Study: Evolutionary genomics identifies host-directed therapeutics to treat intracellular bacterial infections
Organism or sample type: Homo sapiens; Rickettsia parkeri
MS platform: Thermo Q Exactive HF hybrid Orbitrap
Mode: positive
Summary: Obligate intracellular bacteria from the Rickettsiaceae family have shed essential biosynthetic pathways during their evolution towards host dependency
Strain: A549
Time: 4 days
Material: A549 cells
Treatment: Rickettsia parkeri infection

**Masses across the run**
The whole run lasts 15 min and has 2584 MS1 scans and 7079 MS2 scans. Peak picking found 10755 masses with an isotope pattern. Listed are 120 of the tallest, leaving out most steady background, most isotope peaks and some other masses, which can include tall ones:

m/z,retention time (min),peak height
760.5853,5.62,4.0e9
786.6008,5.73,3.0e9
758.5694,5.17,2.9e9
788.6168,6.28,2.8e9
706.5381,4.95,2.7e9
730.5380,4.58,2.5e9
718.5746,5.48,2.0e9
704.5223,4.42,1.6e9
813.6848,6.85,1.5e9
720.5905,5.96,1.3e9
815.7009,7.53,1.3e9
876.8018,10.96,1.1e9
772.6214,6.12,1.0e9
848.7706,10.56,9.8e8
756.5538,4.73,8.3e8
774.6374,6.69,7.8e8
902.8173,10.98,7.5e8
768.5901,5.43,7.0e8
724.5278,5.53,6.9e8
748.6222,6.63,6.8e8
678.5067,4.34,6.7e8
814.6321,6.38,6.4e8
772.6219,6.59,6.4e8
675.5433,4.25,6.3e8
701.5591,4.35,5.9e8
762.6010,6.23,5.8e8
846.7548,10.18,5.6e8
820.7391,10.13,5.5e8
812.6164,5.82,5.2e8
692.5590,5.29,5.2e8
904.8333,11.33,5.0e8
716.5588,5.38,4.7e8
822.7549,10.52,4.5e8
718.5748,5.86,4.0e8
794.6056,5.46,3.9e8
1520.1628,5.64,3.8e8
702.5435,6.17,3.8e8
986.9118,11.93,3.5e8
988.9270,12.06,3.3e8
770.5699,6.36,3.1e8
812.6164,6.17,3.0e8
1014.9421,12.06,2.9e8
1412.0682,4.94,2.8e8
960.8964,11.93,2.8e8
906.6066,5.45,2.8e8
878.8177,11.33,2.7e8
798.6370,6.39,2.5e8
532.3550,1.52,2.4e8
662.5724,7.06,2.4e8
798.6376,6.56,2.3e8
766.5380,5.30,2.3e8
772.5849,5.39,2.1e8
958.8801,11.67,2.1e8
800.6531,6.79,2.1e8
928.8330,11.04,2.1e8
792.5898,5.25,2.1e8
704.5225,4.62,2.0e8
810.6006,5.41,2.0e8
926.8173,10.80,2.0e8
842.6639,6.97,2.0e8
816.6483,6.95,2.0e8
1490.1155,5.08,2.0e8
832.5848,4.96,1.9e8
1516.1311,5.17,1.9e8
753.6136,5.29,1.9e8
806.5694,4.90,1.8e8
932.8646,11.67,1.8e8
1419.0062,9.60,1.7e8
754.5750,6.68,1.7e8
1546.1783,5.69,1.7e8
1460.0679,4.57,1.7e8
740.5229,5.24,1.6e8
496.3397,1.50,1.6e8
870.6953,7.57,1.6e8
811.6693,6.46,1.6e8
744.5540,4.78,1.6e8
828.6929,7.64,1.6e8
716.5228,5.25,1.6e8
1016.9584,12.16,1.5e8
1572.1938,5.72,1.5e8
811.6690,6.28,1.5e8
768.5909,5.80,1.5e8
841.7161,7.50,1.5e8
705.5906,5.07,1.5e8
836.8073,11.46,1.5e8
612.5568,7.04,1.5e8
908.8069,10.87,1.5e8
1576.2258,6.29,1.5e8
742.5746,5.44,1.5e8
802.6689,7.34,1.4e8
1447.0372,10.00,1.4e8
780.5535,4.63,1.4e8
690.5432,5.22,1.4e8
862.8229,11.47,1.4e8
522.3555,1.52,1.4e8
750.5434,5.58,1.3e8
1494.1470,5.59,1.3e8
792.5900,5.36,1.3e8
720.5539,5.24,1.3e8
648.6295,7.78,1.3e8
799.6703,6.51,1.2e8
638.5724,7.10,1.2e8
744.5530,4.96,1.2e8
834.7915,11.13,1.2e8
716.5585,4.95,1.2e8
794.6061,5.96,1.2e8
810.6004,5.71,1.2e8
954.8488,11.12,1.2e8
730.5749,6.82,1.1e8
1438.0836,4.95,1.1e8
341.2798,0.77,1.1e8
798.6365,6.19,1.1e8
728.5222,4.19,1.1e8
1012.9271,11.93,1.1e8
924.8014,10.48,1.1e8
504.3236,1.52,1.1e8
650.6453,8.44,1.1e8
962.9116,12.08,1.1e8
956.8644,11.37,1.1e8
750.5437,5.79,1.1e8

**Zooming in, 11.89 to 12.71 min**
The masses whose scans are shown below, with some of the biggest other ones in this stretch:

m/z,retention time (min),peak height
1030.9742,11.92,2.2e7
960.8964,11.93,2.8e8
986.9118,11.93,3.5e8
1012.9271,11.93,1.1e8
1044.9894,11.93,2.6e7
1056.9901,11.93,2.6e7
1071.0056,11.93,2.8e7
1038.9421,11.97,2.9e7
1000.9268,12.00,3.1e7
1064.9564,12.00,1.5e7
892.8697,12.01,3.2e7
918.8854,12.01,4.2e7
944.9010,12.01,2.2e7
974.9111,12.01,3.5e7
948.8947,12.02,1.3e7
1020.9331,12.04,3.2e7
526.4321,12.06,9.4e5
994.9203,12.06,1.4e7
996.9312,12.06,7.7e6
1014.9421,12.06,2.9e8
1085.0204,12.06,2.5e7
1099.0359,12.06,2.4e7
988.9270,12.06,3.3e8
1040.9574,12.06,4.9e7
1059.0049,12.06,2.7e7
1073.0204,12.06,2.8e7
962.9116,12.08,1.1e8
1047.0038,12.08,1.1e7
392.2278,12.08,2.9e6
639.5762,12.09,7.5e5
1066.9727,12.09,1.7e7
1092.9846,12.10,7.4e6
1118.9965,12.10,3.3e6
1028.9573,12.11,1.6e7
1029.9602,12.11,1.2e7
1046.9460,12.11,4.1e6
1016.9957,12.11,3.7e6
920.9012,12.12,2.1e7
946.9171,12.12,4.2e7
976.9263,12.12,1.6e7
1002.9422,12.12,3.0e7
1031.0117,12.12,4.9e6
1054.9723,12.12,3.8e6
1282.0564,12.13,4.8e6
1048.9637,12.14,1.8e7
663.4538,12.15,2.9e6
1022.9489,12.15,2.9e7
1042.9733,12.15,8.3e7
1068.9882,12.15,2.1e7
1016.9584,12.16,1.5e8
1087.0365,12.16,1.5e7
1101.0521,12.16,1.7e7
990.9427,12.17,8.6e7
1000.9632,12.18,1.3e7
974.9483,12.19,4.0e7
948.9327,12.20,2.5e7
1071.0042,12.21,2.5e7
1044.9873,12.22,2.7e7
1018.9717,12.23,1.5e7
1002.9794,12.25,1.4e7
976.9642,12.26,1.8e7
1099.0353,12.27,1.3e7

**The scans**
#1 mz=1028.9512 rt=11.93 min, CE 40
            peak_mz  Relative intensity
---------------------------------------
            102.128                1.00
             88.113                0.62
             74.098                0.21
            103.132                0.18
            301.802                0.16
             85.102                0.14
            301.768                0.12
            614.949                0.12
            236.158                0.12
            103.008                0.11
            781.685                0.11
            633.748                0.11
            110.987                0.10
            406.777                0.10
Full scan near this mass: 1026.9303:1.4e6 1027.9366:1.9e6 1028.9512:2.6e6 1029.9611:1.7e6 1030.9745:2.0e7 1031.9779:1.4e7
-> Ion formula probably C66H124NO6+. What was isolated is the M+2 isotope of that ion.

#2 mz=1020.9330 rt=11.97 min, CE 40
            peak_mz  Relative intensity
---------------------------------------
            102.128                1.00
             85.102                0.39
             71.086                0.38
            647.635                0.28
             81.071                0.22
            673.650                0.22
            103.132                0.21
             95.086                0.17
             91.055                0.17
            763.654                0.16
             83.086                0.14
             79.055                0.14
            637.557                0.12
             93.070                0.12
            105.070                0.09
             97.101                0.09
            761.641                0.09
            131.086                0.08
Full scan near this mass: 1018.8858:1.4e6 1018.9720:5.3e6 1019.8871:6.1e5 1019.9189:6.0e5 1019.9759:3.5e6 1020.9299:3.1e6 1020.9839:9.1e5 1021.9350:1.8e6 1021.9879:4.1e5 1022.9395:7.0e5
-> Ion formula probably C67H122NO5+. This ion alone may not settle the call.

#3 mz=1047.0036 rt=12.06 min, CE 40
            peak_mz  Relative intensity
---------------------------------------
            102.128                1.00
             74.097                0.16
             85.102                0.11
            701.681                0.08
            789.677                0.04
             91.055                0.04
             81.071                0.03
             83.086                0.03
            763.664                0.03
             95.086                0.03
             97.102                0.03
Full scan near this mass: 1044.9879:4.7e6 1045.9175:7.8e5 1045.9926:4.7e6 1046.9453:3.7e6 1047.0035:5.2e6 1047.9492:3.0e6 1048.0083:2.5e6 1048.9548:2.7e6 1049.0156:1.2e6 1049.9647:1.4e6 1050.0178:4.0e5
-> Low-mass fragments fit 102.128 C6H16N+, 85.102 C6H13+, 74.097 C4H12N+.

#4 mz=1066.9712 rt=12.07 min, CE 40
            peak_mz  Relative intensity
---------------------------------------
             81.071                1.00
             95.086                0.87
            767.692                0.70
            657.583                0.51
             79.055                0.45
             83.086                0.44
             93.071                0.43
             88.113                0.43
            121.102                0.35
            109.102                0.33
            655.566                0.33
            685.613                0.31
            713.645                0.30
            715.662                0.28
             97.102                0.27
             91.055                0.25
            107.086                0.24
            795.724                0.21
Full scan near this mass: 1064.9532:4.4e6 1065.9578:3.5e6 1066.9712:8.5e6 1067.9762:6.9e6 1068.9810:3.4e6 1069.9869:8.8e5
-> Ion formula probably C69H128NO6+. This scan alone may not settle the call.

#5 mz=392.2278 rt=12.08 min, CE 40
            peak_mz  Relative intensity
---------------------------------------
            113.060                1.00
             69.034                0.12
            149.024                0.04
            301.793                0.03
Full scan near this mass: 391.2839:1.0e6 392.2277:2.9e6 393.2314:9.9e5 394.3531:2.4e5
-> [M+NH4]+ of C18H30O8; best candidate, uncertain: C=C(C)C(=O)OCCOCCOCCOCCOCCOC(=O)C(=C)C.
Chance of each structure for C18H30O8 [M+NH4]+:
C=C(C)C(=O)OCCOCCOCCOCCOCCOC(=O)C(=C)C: 0.68
not listed: 0.32

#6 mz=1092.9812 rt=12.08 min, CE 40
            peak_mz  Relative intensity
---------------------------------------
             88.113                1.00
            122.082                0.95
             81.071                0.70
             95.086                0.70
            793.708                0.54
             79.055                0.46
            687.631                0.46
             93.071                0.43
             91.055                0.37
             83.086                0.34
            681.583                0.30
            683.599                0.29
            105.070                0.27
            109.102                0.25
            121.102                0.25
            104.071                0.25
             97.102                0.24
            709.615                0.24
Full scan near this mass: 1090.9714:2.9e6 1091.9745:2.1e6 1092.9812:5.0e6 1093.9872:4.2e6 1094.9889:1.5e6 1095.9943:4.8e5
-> Low-mass fragments fit 122.082 C4H12NO3+, 95.086 C7H11+, 88.113 C5H14N+, 81.071 C6H9+, 79.055 C6H7+.

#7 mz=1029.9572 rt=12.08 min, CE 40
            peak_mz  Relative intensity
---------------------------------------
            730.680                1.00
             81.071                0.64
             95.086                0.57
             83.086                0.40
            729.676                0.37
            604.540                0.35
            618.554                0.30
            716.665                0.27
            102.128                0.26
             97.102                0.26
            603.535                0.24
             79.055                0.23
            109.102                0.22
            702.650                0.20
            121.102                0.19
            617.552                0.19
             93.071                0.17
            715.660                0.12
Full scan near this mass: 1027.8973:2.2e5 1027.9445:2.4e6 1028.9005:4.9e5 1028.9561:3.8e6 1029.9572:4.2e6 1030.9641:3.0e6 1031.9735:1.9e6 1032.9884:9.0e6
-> Ion formula probably C65H125N2O6+. This ion alone may not settle the call.

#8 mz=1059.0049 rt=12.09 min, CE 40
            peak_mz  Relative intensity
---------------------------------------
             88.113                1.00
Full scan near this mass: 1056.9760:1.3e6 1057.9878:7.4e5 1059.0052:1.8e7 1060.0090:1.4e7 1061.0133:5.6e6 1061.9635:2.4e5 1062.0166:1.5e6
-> Ion formula probably C68H132NO6+.

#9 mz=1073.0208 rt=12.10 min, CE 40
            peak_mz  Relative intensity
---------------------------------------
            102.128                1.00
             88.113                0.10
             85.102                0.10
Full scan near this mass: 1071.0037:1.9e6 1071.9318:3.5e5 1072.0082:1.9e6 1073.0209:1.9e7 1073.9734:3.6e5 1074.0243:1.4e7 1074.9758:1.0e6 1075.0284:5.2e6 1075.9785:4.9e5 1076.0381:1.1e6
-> Ion formula probably C69H134NO6+.

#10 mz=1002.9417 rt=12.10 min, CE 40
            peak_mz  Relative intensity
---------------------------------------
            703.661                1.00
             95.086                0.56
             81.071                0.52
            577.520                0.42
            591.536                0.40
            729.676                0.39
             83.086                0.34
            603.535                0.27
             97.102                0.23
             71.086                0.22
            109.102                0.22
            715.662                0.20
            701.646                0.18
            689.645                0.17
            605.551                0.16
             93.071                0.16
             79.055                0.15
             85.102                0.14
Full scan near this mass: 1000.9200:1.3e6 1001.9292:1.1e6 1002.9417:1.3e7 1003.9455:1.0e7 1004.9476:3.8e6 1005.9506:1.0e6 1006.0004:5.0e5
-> The ion is C64H124NO6+.

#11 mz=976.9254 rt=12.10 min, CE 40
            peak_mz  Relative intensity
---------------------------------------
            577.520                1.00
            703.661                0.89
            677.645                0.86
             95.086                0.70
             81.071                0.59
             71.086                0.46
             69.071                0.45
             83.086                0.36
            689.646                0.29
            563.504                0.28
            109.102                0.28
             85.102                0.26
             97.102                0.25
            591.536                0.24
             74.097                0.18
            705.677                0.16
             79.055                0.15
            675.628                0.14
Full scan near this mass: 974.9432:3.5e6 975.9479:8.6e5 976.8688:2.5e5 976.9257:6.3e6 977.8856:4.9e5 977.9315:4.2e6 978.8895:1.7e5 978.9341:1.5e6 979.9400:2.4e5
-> The ion is C62H122NO6+.

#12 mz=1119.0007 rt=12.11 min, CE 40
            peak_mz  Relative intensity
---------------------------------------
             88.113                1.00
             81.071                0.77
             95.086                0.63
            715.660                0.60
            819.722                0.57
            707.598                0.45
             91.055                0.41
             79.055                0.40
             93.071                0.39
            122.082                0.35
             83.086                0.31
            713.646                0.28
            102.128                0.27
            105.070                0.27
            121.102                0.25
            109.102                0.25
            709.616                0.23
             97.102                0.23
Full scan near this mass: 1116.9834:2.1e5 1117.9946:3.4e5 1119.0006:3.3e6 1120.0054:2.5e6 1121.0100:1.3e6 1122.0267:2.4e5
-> Low-mass fragments fit 95.086 C7H11+, 91.055 C7H7+, 88.113 C5H14N+, 81.071 C6H9+, 79.055 C6H7+. Commonly read as 91.055 (benzyl or tropylium), though other structures fit.

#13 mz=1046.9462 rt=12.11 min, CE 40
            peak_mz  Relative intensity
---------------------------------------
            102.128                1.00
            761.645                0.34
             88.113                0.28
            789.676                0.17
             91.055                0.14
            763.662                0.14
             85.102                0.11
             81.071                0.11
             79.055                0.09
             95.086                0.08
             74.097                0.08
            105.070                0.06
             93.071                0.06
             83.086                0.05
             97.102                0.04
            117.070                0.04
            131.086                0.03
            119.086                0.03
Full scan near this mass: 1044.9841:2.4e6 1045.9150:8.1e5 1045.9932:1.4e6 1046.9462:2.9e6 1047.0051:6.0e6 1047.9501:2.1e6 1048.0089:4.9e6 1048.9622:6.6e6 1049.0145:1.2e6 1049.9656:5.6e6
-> Ion formula probably C67H125NNaO5+. This ion alone may not settle the call. The spectrum may be mixed.

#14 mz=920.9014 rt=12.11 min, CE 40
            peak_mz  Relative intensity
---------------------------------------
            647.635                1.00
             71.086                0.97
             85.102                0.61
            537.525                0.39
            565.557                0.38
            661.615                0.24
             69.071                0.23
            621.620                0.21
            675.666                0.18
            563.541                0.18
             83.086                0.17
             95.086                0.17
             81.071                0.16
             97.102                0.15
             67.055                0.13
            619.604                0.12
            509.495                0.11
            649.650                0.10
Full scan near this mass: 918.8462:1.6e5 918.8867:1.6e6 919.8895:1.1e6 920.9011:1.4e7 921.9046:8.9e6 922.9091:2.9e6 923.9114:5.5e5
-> The ion is C59H118NO5+.

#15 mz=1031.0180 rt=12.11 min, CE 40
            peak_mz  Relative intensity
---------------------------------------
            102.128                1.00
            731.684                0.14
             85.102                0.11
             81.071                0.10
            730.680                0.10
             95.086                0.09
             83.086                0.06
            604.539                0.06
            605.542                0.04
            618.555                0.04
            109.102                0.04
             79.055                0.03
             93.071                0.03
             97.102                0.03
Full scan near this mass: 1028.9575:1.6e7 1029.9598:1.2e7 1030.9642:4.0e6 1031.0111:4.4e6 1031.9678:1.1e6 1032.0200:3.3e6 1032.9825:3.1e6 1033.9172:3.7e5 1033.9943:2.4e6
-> Low-mass fragments fit 102.128 C6H16N+, 95.086 C7H11+, 85.102 C6H13+, 83.086 C6H11+, 81.071 C6H9+.

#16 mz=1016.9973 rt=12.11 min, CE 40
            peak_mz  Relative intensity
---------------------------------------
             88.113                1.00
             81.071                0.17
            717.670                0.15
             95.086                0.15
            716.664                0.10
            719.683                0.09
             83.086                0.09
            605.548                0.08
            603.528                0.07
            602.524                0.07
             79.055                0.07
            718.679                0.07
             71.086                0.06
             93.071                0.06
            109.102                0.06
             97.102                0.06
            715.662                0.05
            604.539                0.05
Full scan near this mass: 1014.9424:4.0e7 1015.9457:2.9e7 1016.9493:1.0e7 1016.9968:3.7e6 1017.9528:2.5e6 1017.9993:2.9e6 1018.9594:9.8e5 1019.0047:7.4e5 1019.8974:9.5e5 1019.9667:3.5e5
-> Low-mass fragments fit 95.086 C7H11+, 88.113 C5H14N+, 83.086 C6H11+, 81.071 C6H9+, 79.055 C6H7+. The spectrum may be mixed.

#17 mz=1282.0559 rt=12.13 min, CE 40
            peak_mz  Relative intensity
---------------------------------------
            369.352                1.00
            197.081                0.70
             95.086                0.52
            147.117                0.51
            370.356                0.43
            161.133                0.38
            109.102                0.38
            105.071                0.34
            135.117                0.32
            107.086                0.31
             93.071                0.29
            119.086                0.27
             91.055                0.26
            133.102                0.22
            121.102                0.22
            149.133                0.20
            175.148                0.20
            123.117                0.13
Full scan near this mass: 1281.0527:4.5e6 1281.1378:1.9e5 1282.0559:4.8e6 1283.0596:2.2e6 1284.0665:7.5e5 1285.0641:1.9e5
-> Low-mass fragments fit 135.117 C10H15+, 109.102 C8H13+, 107.086 C8H11+, 105.071 C8H9+, 95.086 C7H11+.

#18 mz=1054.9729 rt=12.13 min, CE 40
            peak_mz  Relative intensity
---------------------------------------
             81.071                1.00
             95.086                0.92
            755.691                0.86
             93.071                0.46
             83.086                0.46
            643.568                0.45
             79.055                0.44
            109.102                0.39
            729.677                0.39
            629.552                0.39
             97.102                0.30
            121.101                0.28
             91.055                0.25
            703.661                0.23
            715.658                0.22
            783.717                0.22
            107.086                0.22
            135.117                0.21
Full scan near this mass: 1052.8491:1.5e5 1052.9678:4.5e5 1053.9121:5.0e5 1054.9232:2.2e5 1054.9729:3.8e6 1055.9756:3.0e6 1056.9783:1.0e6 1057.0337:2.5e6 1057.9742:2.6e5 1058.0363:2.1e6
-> Low-mass fragments fit 95.086 C7H11+, 93.071 C7H9+, 83.086 C6H11+, 81.071 C6H9+, 79.055 C6H7+.

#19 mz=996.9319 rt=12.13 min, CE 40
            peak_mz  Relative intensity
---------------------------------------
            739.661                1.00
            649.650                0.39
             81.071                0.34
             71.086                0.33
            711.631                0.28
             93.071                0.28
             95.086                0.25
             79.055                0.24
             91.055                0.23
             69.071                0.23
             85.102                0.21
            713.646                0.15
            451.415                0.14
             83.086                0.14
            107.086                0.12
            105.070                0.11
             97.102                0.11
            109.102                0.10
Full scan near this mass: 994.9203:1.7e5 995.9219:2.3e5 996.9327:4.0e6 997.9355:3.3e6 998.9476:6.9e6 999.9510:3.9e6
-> Ion formula probably C63H123NNaO5+. This ion alone may not settle the call.

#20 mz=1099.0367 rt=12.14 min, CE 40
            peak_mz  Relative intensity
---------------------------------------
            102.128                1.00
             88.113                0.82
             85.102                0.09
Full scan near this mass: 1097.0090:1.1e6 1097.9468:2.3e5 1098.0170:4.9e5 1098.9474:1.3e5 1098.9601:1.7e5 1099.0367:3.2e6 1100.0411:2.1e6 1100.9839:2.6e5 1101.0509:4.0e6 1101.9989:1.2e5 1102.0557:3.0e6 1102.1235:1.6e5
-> Ion formula probably C71H136NO6+. This scan alone may not settle the call.

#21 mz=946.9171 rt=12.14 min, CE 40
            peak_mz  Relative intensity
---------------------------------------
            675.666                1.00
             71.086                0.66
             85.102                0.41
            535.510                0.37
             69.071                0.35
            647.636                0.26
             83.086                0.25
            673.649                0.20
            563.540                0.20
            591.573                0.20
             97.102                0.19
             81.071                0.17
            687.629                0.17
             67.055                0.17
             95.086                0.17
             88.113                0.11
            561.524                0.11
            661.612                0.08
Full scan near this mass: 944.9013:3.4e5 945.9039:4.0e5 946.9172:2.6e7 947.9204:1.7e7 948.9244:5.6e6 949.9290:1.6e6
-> Peaks explained: 85.102 C6H13+, 71.086 C5H11+. The ion is C61H120NO5+.

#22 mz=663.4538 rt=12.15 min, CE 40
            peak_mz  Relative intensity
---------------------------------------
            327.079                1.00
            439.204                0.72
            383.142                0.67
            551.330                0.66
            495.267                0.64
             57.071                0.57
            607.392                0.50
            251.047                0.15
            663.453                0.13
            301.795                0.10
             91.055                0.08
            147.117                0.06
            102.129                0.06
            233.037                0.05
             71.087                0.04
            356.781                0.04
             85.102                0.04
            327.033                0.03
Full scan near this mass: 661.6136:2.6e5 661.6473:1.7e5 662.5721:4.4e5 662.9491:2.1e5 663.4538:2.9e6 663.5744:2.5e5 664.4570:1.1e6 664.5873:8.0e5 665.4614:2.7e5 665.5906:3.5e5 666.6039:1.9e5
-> Low-mass fragments fit 147.117 C11H15+, 102.129 C6H16N+, 91.055 C7H7+.

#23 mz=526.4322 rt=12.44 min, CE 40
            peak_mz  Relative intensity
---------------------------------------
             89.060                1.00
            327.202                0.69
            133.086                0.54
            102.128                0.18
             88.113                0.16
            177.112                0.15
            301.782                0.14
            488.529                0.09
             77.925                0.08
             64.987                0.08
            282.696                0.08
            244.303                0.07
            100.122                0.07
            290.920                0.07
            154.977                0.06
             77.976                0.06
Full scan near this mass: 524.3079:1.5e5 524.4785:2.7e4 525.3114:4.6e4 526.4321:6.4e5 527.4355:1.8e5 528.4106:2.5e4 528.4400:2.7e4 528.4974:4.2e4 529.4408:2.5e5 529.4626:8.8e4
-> Likely formula C27H56O8 ([M+NH4]+, ion C27H60NO8+).
Chance of each structure for C27H56O8 [M+NH4]+:
CCCCCCCCCCCCCOCCOCCOCCOCCOCCOCCOCCO: 0.26
CCCCCCCCCCCC(C)OCCOCCOCCOCCOCCOCCOCCO (in silico): 0.06
not listed: 0.68

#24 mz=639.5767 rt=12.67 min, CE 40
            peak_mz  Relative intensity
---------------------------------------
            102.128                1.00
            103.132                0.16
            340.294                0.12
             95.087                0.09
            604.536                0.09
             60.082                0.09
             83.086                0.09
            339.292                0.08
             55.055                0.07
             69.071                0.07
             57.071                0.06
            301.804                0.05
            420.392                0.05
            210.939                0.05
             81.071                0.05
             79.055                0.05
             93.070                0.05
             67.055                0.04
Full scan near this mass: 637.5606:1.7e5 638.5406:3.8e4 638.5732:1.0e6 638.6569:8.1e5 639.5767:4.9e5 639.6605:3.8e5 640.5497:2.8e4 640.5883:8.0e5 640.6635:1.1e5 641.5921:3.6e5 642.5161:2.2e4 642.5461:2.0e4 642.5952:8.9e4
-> The ion is C39H76NO5+. What was isolated is the M+1 isotope of that ion.

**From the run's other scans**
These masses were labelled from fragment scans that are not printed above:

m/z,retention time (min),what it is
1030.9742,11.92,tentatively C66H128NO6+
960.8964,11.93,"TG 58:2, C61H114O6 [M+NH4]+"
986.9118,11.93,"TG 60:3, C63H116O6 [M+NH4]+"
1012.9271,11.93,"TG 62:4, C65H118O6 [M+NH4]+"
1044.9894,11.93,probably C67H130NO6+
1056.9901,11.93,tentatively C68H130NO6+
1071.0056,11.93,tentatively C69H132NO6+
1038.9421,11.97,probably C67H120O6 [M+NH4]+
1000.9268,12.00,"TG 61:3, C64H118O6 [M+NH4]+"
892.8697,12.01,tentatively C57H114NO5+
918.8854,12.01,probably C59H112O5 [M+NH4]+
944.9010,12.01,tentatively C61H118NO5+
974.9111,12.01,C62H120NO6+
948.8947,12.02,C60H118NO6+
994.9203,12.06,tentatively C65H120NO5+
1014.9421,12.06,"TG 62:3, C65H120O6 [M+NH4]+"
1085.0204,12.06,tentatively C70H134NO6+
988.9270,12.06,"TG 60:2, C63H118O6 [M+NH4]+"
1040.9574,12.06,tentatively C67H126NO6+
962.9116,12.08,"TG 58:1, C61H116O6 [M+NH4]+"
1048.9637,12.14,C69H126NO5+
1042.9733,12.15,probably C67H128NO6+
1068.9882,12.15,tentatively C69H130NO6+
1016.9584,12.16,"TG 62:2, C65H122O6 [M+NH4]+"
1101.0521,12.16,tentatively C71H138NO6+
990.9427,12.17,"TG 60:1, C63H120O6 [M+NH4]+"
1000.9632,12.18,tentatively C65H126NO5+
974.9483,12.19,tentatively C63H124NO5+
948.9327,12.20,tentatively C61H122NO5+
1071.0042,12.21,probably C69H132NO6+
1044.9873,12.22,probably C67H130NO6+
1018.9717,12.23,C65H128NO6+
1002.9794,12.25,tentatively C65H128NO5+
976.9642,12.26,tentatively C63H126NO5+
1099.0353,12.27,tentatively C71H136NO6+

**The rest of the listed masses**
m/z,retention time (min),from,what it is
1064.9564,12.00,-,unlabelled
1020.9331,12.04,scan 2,tentatively C67H122NO5+
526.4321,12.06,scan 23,probably C27H56O8 [M+NH4]+
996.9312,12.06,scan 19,tentatively C63H123NNaO5+
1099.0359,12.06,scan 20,tentatively C71H136NO6+
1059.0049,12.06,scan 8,tentatively C68H132NO6+
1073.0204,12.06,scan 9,tentatively C69H134NO6+
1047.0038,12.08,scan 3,unlabelled
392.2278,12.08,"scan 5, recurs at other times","tentatively C=C(C)C(=O)OCCOCCOCCOCCOCCOC(=O)C(=C)C, C18H30O8 [M+NH4]+, usually a lab contaminant (perhaps background, or a peak's tail)"
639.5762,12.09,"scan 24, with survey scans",probably an isotope peak of 638.5726
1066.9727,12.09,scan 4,tentatively C69H128NO6+
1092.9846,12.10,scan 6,unlabelled
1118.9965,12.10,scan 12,unlabelled
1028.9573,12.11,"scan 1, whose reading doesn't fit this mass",unlabelled
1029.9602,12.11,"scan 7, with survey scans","probably an isotope peak of 1028.9573, and not the ion that its scan alone suggests"
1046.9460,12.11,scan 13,tentatively C67H125NNaO5+ (the spectrum may be mixed)
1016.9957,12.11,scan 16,unlabelled
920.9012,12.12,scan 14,C59H118NO5+
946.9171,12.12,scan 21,C61H120NO5+
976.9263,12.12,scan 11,C62H122NO6+
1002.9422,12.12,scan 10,C64H124NO6+
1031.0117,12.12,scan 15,unlabelled
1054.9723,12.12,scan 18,unlabelled
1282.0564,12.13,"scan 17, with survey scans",probably an isotope peak of 1281.0527
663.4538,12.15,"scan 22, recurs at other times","unlabelled (perhaps background, or a peak's tail)"
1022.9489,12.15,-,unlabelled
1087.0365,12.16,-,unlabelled